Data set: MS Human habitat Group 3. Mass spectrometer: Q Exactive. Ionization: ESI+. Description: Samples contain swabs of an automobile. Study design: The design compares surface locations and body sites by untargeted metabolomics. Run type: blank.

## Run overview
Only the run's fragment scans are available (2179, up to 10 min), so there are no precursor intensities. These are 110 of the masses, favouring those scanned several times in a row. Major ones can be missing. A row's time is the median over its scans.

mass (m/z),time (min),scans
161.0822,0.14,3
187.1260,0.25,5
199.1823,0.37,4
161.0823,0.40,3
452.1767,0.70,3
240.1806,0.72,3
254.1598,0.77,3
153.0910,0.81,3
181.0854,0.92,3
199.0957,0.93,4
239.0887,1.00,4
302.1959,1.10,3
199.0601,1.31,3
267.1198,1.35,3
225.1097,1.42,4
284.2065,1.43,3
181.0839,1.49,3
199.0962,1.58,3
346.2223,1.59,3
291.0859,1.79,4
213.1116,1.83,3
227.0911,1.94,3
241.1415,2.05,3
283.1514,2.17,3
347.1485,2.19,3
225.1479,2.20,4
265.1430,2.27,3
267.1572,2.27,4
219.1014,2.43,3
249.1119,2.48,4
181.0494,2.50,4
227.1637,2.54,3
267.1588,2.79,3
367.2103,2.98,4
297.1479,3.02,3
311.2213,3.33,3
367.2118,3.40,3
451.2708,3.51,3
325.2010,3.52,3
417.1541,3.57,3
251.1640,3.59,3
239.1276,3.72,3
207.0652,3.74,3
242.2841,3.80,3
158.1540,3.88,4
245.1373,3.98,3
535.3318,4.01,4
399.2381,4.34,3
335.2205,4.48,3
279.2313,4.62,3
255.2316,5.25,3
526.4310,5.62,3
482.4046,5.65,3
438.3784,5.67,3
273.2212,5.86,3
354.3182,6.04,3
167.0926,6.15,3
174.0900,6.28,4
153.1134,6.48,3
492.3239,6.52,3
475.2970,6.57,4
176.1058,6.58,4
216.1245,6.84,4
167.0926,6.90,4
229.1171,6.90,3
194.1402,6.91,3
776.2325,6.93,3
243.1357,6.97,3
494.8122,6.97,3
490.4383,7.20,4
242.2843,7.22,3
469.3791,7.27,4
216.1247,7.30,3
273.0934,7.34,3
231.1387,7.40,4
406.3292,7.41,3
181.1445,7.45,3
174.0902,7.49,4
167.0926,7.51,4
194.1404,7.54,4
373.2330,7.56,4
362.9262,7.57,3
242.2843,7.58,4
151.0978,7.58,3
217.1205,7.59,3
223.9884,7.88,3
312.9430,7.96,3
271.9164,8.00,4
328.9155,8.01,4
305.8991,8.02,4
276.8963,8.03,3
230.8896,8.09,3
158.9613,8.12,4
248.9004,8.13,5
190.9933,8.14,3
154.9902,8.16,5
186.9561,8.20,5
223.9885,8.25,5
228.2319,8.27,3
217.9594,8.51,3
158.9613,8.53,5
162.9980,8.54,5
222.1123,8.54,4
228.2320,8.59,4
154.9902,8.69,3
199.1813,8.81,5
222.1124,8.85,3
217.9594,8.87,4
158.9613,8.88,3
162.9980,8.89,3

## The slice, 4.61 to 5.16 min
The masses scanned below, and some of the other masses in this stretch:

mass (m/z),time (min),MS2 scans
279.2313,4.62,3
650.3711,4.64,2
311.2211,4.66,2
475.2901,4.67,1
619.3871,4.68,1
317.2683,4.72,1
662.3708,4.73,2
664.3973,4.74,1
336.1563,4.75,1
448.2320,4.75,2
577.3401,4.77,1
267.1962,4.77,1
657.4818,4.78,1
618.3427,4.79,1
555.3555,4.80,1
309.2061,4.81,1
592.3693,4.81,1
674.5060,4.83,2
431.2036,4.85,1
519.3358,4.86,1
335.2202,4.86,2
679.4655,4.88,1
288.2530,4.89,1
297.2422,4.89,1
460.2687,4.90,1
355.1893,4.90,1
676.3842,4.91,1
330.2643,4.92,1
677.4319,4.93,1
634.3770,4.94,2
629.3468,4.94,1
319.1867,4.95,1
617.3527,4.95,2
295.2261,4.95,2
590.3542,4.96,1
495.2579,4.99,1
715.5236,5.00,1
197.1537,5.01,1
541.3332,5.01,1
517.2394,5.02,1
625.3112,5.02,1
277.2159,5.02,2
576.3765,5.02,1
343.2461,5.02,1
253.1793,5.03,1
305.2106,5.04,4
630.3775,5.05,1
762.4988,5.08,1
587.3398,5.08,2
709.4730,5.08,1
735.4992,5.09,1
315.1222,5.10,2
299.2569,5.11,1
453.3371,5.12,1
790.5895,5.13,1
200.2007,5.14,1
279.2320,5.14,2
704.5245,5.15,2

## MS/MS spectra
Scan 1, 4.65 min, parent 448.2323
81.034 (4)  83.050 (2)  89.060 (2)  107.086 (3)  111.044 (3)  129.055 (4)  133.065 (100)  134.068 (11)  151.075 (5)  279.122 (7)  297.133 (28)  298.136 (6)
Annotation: C24H34NO7+; most likely C24H30O7 as [M+NH4]+. No structure assigned.
Assigned peaks: 297.133 C15H21O6+; 279.122 C15H19O5+; 151.075 C9H11O2+; 133.065 C9H9O+; 81.034 C5H5O+

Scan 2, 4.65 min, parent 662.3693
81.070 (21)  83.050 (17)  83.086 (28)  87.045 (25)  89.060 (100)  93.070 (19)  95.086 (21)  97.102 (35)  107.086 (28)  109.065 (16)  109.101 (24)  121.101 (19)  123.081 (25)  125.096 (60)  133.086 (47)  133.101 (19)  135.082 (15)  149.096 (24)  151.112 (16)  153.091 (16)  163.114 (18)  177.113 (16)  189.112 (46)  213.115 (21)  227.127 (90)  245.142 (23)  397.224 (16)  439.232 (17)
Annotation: By mass alone: 151.112 C10H15O+, 149.096 C10H13O+, 133.101 C10H13+, 133.086 C6H13O3+, 121.101 C9H13+, 109.101 C8H13+, 109.065 C7H9O+, 107.086 C8H11+, 97.102 C7H13+, 95.086 C7H11+, 93.070 C7H9+, 89.060 C4H9O2+, 87.045 C4H7O2+, 83.086 C6H11+, 83.050 C5H7O+, 81.070 C6H9+. Formula candidates: C39H52NO8+, score 0.21.

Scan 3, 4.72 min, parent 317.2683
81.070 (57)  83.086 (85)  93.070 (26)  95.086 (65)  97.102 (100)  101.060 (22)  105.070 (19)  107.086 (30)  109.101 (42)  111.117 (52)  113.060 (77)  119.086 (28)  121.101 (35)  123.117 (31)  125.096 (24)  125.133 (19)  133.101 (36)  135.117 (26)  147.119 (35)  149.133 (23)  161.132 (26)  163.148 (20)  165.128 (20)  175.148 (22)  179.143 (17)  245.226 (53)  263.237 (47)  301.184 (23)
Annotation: C18H37O4+; most likely C18H36O4 as [M+H]+. No structure assigned.
Assigned peaks: 263.237 C18H31O+ (loss of 3 H2O); 245.226 C18H29+; 165.128 C11H17O+; 163.148 C12H19+; 161.132 C12H17+; 149.133 C11H17+; 135.117 C10H15+; 133.101 C10H13+; 125.133 C9H17+; 123.117 C9H15+; 121.101 C9H13+; 119.086 C9H11+; 113.060 C6H9O2+; 111.117 C8H15+; 109.101 C8H13+; 107.086 C8H11+; 105.070 C8H9+; 101.060 C5H9O2+; 97.102 C7H13+; 95.086 C7H11+; 93.070 C7H9+; 83.086 C6H11+; 81.070 C6H9+

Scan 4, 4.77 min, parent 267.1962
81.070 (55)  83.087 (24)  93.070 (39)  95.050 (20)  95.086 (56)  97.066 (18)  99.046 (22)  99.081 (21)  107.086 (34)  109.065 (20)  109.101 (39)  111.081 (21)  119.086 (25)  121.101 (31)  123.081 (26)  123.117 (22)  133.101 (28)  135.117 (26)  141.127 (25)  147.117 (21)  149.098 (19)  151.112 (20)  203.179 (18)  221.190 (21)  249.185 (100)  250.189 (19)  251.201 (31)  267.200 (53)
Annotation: C16H27O3+; most likely C16H26O3 as [M+H]+. No structure assigned.
Structure candidates for C16H26O3 [M+H]+, most likely first: 24% 9-(5-propylfuran-2-yl)nonanoic acid, CCCc1ccc(CCCCCCCCC(=O)O)o1; 13% 5-Butyl-2-furanoctanoic acid, CCCCc1ccc(CCCCCCCC(=O)O)o1; 63% not listed
Assigned peaks: 249.185 C16H25O2+ (loss of H2O); 221.190 C15H25O+ (loss of CH2O2); 203.179 C15H23+ (loss of CH2O2 + H2O); 151.112 C10H15O+; 147.117 C11H15+; 141.127 C9H17O+; 135.117 C10H15+; 133.101 C10H13+; 123.117 C9H15+; 121.101 C9H13+; 119.086 C9H11+; 111.081 C7H11O+; 109.101 C8H13+; 109.065 C7H9O+; 107.086 C8H11+; 99.081 C6H11O+; 95.086 C7H11+; 95.050 C6H7O+; 93.070 C7H9+; 81.070 C6H9+

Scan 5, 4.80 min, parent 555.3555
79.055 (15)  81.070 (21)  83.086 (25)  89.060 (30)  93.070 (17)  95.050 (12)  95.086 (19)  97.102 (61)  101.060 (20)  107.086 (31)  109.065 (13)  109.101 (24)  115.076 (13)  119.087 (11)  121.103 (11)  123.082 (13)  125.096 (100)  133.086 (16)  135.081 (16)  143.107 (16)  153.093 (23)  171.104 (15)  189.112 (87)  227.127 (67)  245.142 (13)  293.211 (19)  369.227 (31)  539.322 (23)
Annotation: By mass alone: 143.107 C8H15O2+, 135.081 C9H11O+, 133.086 C6H13O3+, 115.076 C6H11O2+, 109.101 C8H13+, 109.065 C7H9O+, 107.086 C8H11+, 101.060 C5H9O2+, 97.102 C7H13+, 95.086 C7H11+, 95.050 C6H7O+, 93.070 C7H9+, 89.060 C4H9O2+, 83.086 C6H11+, 81.070 C6H9+, 79.055 C6H7+.

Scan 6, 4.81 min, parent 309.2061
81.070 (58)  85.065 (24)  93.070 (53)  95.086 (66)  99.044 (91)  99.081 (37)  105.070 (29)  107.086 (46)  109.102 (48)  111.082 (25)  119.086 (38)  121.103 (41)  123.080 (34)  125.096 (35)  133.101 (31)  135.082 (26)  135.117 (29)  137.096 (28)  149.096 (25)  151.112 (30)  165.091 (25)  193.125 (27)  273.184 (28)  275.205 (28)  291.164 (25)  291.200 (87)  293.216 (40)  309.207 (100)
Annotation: Composition C18H29O4+; not identified further.
Assigned peaks: 309.207 C18H29O4+ (precursor); 273.184 C18H25O2+ (loss of 2 H2O); 165.091 C10H13O2+; 151.112 C10H15O+; 149.096 C10H13O+; 137.096 C9H13O+; 135.117 C10H15+; 133.101 C10H13+; 119.086 C9H11+; 109.102 C8H13+; 107.086 C8H11+; 105.070 C8H9+; 99.081 C6H11O+; 99.044 C5H7O2+; 95.086 C7H11+; 93.070 C7H9+; 85.065 C5H9O+; 81.070 C6H9+

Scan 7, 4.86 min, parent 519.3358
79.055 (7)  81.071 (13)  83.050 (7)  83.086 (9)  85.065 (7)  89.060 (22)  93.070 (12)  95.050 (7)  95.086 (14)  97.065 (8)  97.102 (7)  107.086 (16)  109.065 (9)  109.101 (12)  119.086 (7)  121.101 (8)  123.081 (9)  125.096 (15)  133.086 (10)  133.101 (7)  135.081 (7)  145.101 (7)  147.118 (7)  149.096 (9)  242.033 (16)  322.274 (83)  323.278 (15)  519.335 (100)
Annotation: By mass alone: 149.096 C10H13O+, 145.101 C11H13+, 135.081 C9H11O+, 133.101 C10H13+, 133.086 C6H13O3+, 121.101 C9H13+, 119.086 C9H11+, 109.101 C8H13+, 109.065 C7H9O+, 107.086 C8H11+, 97.102 C7H13+, 97.065 C6H9O+, 95.086 C7H11+, 95.050 C6H7O+, 93.070 C7H9+, 89.060 C4H9O2+, 85.065 C5H9O+, 83.086 C6H11+, 83.050 C5H7O+, 81.071 C6H9+, 79.055 C6H7+.

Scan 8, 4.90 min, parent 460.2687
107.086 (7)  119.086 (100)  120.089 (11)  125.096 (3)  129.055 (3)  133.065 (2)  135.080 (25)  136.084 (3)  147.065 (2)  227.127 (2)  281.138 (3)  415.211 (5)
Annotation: Formula C25H35N5O2 ([M+Na]+), rings plus double bonds: 11. No structure assigned.
Assigned peaks: 415.211 C23H28N4NaO2+ (loss of C2H7N); 135.080 C9H11O+; 119.086 C9H11+; 107.086 C8H11+

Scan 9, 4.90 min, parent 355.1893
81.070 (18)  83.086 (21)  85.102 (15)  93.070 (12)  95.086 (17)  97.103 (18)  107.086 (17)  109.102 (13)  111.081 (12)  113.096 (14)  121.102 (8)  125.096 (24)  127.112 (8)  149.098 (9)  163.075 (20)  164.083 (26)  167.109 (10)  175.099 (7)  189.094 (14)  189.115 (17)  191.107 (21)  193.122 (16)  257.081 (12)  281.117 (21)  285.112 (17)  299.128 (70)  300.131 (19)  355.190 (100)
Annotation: Ion formula probably C22H27O4+.
Assigned peaks: 355.190 C22H27O4+ (precursor); 299.128 C18H19O4+ (loss of C4H8); 285.112 C17H17O4+ (loss of C5H10); 281.117 C18H17O3+ (loss of C4H10O); 257.081 C15H13O4+ (loss of C7H14); 193.122 C12H17O2+; 191.107 C12H15O2+; 164.083 C10H12O2+•; 163.075 C10H11O2+; 127.112 C8H15O+; 121.102 C9H13+; 113.096 C7H13O+; 111.081 C7H11O+; 109.102 C8H13+; 107.086 C8H11+; 95.086 C7H11+; 93.070 C7H9+; 85.102 C6H13+; 83.086 C6H11+; 81.070 C6H9+

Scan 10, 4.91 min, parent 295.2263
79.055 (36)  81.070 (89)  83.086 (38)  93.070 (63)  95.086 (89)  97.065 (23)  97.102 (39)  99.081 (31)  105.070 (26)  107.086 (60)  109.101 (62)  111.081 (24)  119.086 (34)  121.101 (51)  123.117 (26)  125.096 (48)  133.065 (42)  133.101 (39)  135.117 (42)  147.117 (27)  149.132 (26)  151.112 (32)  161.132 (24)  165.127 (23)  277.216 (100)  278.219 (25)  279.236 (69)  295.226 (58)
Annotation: Composition C18H31O3+; not identified further.
Assigned peaks: 295.226 C18H31O3+ (precursor); 277.216 C18H29O2+ (loss of H2O); 165.127 C11H17O+; 161.132 C12H17+; 151.112 C10H15O+; 149.132 C11H17+; 147.117 C11H15+; 135.117 C10H15+; 133.101 C10H13+; 133.065 C9H9O+; 123.117 C9H15+; 121.101 C9H13+; 119.086 C9H11+; 111.081 C7H11O+; 109.101 C8H13+; 107.086 C8H11+; 105.070 C8H9+; 99.081 C6H11O+; 97.102 C7H13+; 97.065 C6H9O+; 95.086 C7H11+; 93.070 C7H9+; 83.086 C6H11+; 81.070 C6H9+; 79.055 C6H7+

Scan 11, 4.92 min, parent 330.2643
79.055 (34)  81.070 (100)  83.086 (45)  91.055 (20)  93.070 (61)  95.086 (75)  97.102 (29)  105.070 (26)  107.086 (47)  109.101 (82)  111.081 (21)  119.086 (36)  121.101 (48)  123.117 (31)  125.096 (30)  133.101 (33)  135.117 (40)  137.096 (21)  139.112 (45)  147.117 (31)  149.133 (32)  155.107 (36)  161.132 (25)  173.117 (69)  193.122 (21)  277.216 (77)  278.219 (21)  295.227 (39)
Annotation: C18H36NO4+; most likely C18H32O4 as [M+NH4]+. No structure assigned.
Assigned peaks: 295.227 C18H31O3+ (loss of H2O + NH3); 277.216 C18H29O2+ (loss of 2 H2O + NH3); 173.117 C9H17O3+; 161.132 C12H17+; 155.107 C9H15O2+; 149.133 C11H17+; 147.117 C11H15+; 139.112 C9H15O+; 137.096 C9H13O+; 135.117 C10H15+; 133.101 C10H13+; 123.117 C9H15+; 121.101 C9H13+; 119.086 C9H11+; 111.081 C7H11O+; 109.101 C8H13+; 107.086 C8H11+; 105.070 C8H9+; 97.102 C7H13+; 95.086 C7H11+; 93.070 C7H9+; 91.055 C7H7+; 83.086 C6H11+; 81.070 C6H9+; 79.055 C6H7+

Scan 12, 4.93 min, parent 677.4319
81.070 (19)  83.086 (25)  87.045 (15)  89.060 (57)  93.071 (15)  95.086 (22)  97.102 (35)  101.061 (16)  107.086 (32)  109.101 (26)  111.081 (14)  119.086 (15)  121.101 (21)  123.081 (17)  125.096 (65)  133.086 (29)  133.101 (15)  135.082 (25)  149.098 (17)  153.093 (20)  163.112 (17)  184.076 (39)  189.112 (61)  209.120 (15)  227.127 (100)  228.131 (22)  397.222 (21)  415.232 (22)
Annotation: By mass alone: 163.112 C11H15O+, 133.101 C10H13+, 133.086 C6H13O3+, 121.101 C9H13+, 119.086 C9H11+, 111.081 C7H11O+, 109.101 C8H13+, 107.086 C8H11+, 97.102 C7H13+, 95.086 C7H11+, 89.060 C4H9O2+, 87.045 C4H7O2+, 83.086 C6H11+, 81.070 C6H9+.

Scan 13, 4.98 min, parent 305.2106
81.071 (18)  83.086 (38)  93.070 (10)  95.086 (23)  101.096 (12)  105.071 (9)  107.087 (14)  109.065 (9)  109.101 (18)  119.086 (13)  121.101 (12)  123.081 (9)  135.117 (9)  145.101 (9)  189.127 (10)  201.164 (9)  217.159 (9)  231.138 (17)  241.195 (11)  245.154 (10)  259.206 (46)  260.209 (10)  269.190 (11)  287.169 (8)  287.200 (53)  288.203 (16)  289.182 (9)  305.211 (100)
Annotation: C19H29O3+; most likely C19H28O3 as [M+H]+. No structure assigned.
Assigned peaks: 305.211 C19H29O3+ (precursor); 287.200 C19H27O2+ (loss of H2O); 269.190 C19H25O+ (loss of 2 H2O); 259.206 C18H27O+ (loss of CH2O2); 245.154 C16H21O2+ (loss of C3H8O); 241.195 C18H25+ (loss of CH2O2 + H2O); 231.138 C15H19O2+ (loss of C4H10O); 217.159 C15H21O+ (loss of C4H8O2); 201.164 C15H21+; 189.127 C13H17O+; 145.101 C11H13+; 135.117 C10H15+; 121.101 C9H13+; 119.086 C9H11+; 109.101 C8H13+; 109.065 C7H9O+; 101.096 C6H13O+; 95.086 C7H11+; 93.070 C7H9+; 83.086 C6H11+; 81.071 C6H9+

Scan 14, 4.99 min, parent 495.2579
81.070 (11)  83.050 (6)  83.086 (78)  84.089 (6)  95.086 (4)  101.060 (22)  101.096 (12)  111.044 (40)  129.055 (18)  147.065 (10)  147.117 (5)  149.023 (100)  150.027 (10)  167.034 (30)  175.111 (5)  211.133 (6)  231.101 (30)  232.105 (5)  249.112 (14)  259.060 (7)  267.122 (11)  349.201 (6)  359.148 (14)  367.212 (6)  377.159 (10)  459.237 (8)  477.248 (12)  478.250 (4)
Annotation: Composition C26H39O9+; not identified further.
Assigned peaks: 477.248 C26H37O8+ (loss of H2O); 459.237 C26H35O7+ (loss of 2 H2O); 377.159 C20H25O7+; 367.212 C20H31O6+; 349.201 C20H29O5+; 267.122 C14H19O5+; 259.060 C14H11O5+; 249.112 C14H17O4+; 231.101 C14H15O3+; 211.133 C12H19O3+; 175.111 C12H15O+; 167.034 C8H7O4+; 149.023 C8H5O3+; 147.117 C11H15+; 147.065 C6H11O4+; 129.055 C6H9O3+; 111.044 C6H7O2+; 101.096 C6H13O+; 101.060 C5H9O2+; 95.086 C7H11+; 83.086 C6H11+; 83.050 C5H7O+; 81.070 C6H9+

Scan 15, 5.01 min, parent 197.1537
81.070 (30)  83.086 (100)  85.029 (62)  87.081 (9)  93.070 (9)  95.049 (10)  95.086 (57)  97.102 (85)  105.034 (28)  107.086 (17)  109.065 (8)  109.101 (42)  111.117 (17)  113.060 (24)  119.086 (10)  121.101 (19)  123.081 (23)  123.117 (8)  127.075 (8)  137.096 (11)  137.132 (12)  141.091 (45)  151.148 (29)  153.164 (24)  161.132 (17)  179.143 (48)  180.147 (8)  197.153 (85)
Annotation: Composition C12H21O2+; not identified further.
Assigned peaks: 197.153 C12H21O2+ (precursor); 179.143 C12H19O+ (loss of H2O); 161.132 C12H17+ (loss of 2 H2O); 153.164 C11H21+ (loss of CO2); 151.148 C11H19+ (loss of CH2O2); 141.091 C8H13O2+ (loss of C4H8); 137.132 C10H17+ (loss of C2H4O2); 137.096 C9H13O+ (loss of C3H8O); 127.075 C7H11O2+ (loss of C5H10); 123.117 C9H15+ (loss of C3H6O2); 121.101 C9H13+ (loss of C3H8O2); 119.086 C9H11+; 113.060 C6H9O2+ (loss of C6H12); 111.117 C8H15+ (loss of C4H6O2); 109.101 C8H13+ (loss of C4H8O2); 109.065 C7H9O+ (loss of C5H12O); 107.086 C8H11+ (loss of C4H10O2); 97.102 C7H13+; 95.086 C7H11+; 95.049 C6H7O+; 93.070 C7H9+; 87.081 C5H11O+; 85.029 C4H5O2+; 83.086 C6H11+; 81.070 C6H9+

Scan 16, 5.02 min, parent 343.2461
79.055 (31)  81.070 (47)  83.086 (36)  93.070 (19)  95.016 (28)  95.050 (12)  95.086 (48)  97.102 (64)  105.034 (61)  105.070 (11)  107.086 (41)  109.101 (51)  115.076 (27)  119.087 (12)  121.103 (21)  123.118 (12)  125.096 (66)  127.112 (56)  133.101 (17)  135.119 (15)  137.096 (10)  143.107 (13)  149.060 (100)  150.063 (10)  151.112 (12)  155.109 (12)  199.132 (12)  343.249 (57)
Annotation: C19H35O5+; most likely C19H34O5 as [M+H]+. No structure assigned.
Assigned peaks: 343.249 C19H35O5+ (precursor); 199.132 C11H19O3+; 151.112 C10H15O+; 149.060 C9H9O2+; 143.107 C8H15O2+; 137.096 C9H13O+; 133.101 C10H13+; 127.112 C8H15O+; 115.076 C6H11O2+; 109.101 C8H13+; 107.086 C8H11+; 105.070 C8H9+; 105.034 C7H5O+; 97.102 C7H13+; 95.086 C7H11+; 95.050 C6H7O+; 93.070 C7H9+; 83.086 C6H11+; 81.070 C6H9+; 79.055 C6H7+

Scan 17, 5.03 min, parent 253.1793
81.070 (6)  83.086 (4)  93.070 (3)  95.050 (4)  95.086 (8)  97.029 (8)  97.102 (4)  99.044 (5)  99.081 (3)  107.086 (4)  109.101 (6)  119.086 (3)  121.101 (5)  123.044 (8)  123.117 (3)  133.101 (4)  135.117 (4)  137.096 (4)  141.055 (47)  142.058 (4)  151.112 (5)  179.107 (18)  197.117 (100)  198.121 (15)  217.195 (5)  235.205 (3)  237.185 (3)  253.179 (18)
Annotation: C15H25O3+; most likely C15H24O3 as [M+H]+. No structure assigned.
Assigned peaks: 253.179 C15H25O3+ (precursor); 197.117 C11H17O3+ (loss of C4H8); 179.107 C11H15O2+ (loss of C4H10O); 151.112 C10H15O+; 141.055 C7H9O3+; 123.044 C7H7O2+; 121.101 C9H13+; 109.101 C8H13+; 107.086 C8H11+; 99.044 C5H7O2+; 97.102 C7H13+; 97.029 C5H5O2+; 95.086 C7H11+; 95.050 C6H7O+; 81.070 C6H9+

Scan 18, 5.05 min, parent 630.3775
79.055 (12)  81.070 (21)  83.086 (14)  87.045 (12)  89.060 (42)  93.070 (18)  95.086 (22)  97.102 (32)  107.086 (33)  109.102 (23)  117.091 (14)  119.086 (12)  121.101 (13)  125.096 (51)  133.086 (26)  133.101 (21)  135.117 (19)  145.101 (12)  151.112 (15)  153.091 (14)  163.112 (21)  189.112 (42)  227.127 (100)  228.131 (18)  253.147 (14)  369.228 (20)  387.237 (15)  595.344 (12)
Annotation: By mass alone: 151.112 C10H15O+, 145.101 C11H13+, 135.117 C10H15+, 133.101 C10H13+, 133.086 C6H13O3+, 121.101 C9H13+, 119.086 C9H11+, 117.091 C6H13O2+, 109.102 C8H13+, 107.086 C8H11+, 97.102 C7H13+, 95.086 C7H11+, 93.070 C7H9+, 89.060 C4H9O2+, 87.045 C4H7O2+, 83.086 C6H11+, 81.070 C6H9+, 79.055 C6H7+. Formula candidates: C32H57NO9P+, score 0.20.

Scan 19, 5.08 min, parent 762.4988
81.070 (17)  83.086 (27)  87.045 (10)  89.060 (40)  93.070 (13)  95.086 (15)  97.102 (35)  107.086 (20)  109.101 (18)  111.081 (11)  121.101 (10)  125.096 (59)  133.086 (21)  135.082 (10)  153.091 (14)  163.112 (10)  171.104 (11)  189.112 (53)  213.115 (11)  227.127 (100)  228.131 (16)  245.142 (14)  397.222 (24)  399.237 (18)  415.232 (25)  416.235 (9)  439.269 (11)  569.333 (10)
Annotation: Ion formula probably C39H72NO13+.
Assigned peaks: 439.269 C24H39O7+; 415.232 C21H35O8+; 399.237 C21H35O7+; 397.222 C21H33O7+; 245.142 C15H19NO2+•; 227.127 C12H19O4+; 213.115 C14H15NO+•; 189.112 C9H17O4+; 171.104 C12H13N+•; 163.112 C11H15O+; 153.091 C9H13O2+; 133.086 C6H13O3+; 121.101 C9H13+; 111.081 C7H11O+; 109.101 C8H13+; 107.086 C8H11+; 97.102 C7H13+; 95.086 C7H11+; 93.070 C7H9+; 89.060 C4H9O2+; 87.045 C4H7O2+; 83.086 C6H11+; 81.070 C6H9+

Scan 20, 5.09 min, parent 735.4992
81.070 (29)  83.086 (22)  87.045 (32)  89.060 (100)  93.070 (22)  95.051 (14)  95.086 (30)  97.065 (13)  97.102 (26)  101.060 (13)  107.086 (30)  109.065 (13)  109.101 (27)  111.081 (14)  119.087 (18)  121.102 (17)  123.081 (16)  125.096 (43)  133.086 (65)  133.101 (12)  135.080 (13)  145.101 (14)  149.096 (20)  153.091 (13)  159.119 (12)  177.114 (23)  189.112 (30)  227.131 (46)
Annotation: By mass alone: 149.096 C10H13O+, 145.101 C11H13+, 135.080 C9H11O+, 133.101 C10H13+, 133.086 C6H13O3+, 121.102 C9H13+, 111.081 C7H11O+, 109.101 C8H13+, 109.065 C7H9O+, 107.086 C8H11+, 101.060 C5H9O2+, 97.102 C7H13+, 97.065 C6H9O+, 95.086 C7H11+, 93.070 C7H9+, 89.060 C4H9O2+, 87.045 C4H7O2+, 83.086 C6H11+, 81.070 C6H9+. Formula candidates: C37H71N2O12+, score 0.15.

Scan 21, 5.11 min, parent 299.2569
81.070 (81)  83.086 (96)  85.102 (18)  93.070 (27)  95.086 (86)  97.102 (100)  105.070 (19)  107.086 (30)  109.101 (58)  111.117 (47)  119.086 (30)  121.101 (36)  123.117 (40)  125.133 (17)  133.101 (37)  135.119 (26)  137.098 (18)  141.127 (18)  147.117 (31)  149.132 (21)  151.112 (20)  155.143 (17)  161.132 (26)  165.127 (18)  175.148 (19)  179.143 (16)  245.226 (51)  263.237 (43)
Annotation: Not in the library, but it fragments like FA 18:2 offset by +18.0106 = +H2O. That gives C18H35O3+. Suggests water added: a hydrated form, or a less dehydrated ion of the same compound. The link is tentative.
Assigned peaks: 263.237 C18H31O+ (loss of 2 H2O); 245.226 C18H29+ (loss of 3 H2O); 161.132 C12H17+; 155.143 C10H19O+; 151.112 C10H15O+; 149.132 C11H17+; 147.117 C11H15+; 141.127 C9H17O+; 133.101 C10H13+; 125.133 C9H17+; 123.117 C9H15+; 121.101 C9H13+; 119.086 C9H11+; 111.117 C8H15+; 109.101 C8H13+; 107.086 C8H11+; 105.070 C8H9+; 97.102 C7H13+; 95.086 C7H11+; 93.070 C7H9+; 85.102 C6H13+; 83.086 C6H11+; 81.070 C6H9+

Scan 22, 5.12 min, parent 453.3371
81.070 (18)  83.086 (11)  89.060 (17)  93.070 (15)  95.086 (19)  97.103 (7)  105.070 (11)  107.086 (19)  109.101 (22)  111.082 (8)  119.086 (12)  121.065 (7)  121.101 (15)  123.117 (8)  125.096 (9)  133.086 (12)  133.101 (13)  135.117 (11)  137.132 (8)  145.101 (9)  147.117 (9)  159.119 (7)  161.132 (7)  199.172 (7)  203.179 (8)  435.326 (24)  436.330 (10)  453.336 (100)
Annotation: Composition C30H45O3+; not identified further.
Assigned peaks: 453.336 C30H45O3+ (precursor); 435.326 C30H43O2+ (loss of H2O); 203.179 C15H23+; 161.132 C12H17+; 147.117 C11H15+; 145.101 C11H13+; 137.132 C10H17+; 135.117 C10H15+; 133.101 C10H13+; 123.117 C9H15+; 121.101 C9H13+; 121.065 C8H9O+; 119.086 C9H11+; 109.101 C8H13+; 107.086 C8H11+; 105.070 C8H9+; 95.086 C7H11+; 93.070 C7H9+; 83.086 C6H11+; 81.070 C6H9+

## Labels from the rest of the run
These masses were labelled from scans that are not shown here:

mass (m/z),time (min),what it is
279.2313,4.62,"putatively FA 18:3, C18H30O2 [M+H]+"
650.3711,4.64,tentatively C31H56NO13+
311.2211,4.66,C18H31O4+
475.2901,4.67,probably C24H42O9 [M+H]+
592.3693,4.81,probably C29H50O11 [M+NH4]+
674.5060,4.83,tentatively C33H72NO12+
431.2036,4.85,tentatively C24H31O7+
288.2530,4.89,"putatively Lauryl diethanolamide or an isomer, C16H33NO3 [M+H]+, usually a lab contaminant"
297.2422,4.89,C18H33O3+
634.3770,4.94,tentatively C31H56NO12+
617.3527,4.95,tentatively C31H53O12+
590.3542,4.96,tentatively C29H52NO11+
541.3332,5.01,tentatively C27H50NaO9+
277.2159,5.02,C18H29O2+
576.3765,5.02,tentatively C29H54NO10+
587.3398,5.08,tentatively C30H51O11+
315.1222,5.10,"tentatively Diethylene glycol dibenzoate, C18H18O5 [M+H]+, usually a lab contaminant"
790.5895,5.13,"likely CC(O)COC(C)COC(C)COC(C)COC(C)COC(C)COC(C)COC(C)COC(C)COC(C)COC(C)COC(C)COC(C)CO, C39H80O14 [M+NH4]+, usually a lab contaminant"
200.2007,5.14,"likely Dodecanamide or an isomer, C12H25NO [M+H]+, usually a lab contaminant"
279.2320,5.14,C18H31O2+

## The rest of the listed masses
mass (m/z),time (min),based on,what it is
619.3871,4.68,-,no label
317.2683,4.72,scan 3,probably C18H36O4 [M+H]+
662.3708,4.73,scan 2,no label
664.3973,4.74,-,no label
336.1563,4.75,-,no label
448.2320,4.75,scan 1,probably C24H30O7 [M+NH4]+
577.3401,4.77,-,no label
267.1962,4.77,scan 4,probably C16H26O3 [M+H]+
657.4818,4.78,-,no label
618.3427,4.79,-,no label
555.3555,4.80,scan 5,no label
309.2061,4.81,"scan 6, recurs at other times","C18H29O4+ (perhaps background, or a peak's tail)"
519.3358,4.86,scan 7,no label
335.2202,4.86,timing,probably [M+Na]+ of the molecule that gives 330.2643 (C18H32O4)
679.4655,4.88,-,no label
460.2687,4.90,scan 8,probably C25H35N5O2 [M+Na]+
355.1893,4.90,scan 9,tentatively C22H27O4+
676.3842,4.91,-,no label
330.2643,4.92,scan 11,probably C18H32O4 [M+NH4]+
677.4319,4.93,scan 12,no label
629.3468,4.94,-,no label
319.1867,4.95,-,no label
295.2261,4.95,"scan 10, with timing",probably [M+H-H2O]+ of the molecule that gives 330.2643 (C18H32O4)
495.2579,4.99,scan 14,C26H39O9+
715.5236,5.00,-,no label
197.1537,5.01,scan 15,C12H21O2+
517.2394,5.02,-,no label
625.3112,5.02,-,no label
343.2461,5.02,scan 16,probably C19H34O5 [M+H]+
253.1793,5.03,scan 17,probably C15H24O3 [M+H]+
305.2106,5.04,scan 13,probably C19H28O3 [M+H]+
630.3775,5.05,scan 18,no label
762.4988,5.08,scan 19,tentatively C39H72NO13+
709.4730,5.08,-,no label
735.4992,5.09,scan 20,no label
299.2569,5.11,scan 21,C18H35O3+
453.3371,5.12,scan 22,C30H45O3+
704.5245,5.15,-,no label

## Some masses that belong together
- At 4.92 min, 3 masses probably come from one molecule, C18H32O4: 330.2643 [M+NH4]+, 335.2202 [M+Na]+ and 295.2261 [M+H-H2O]+.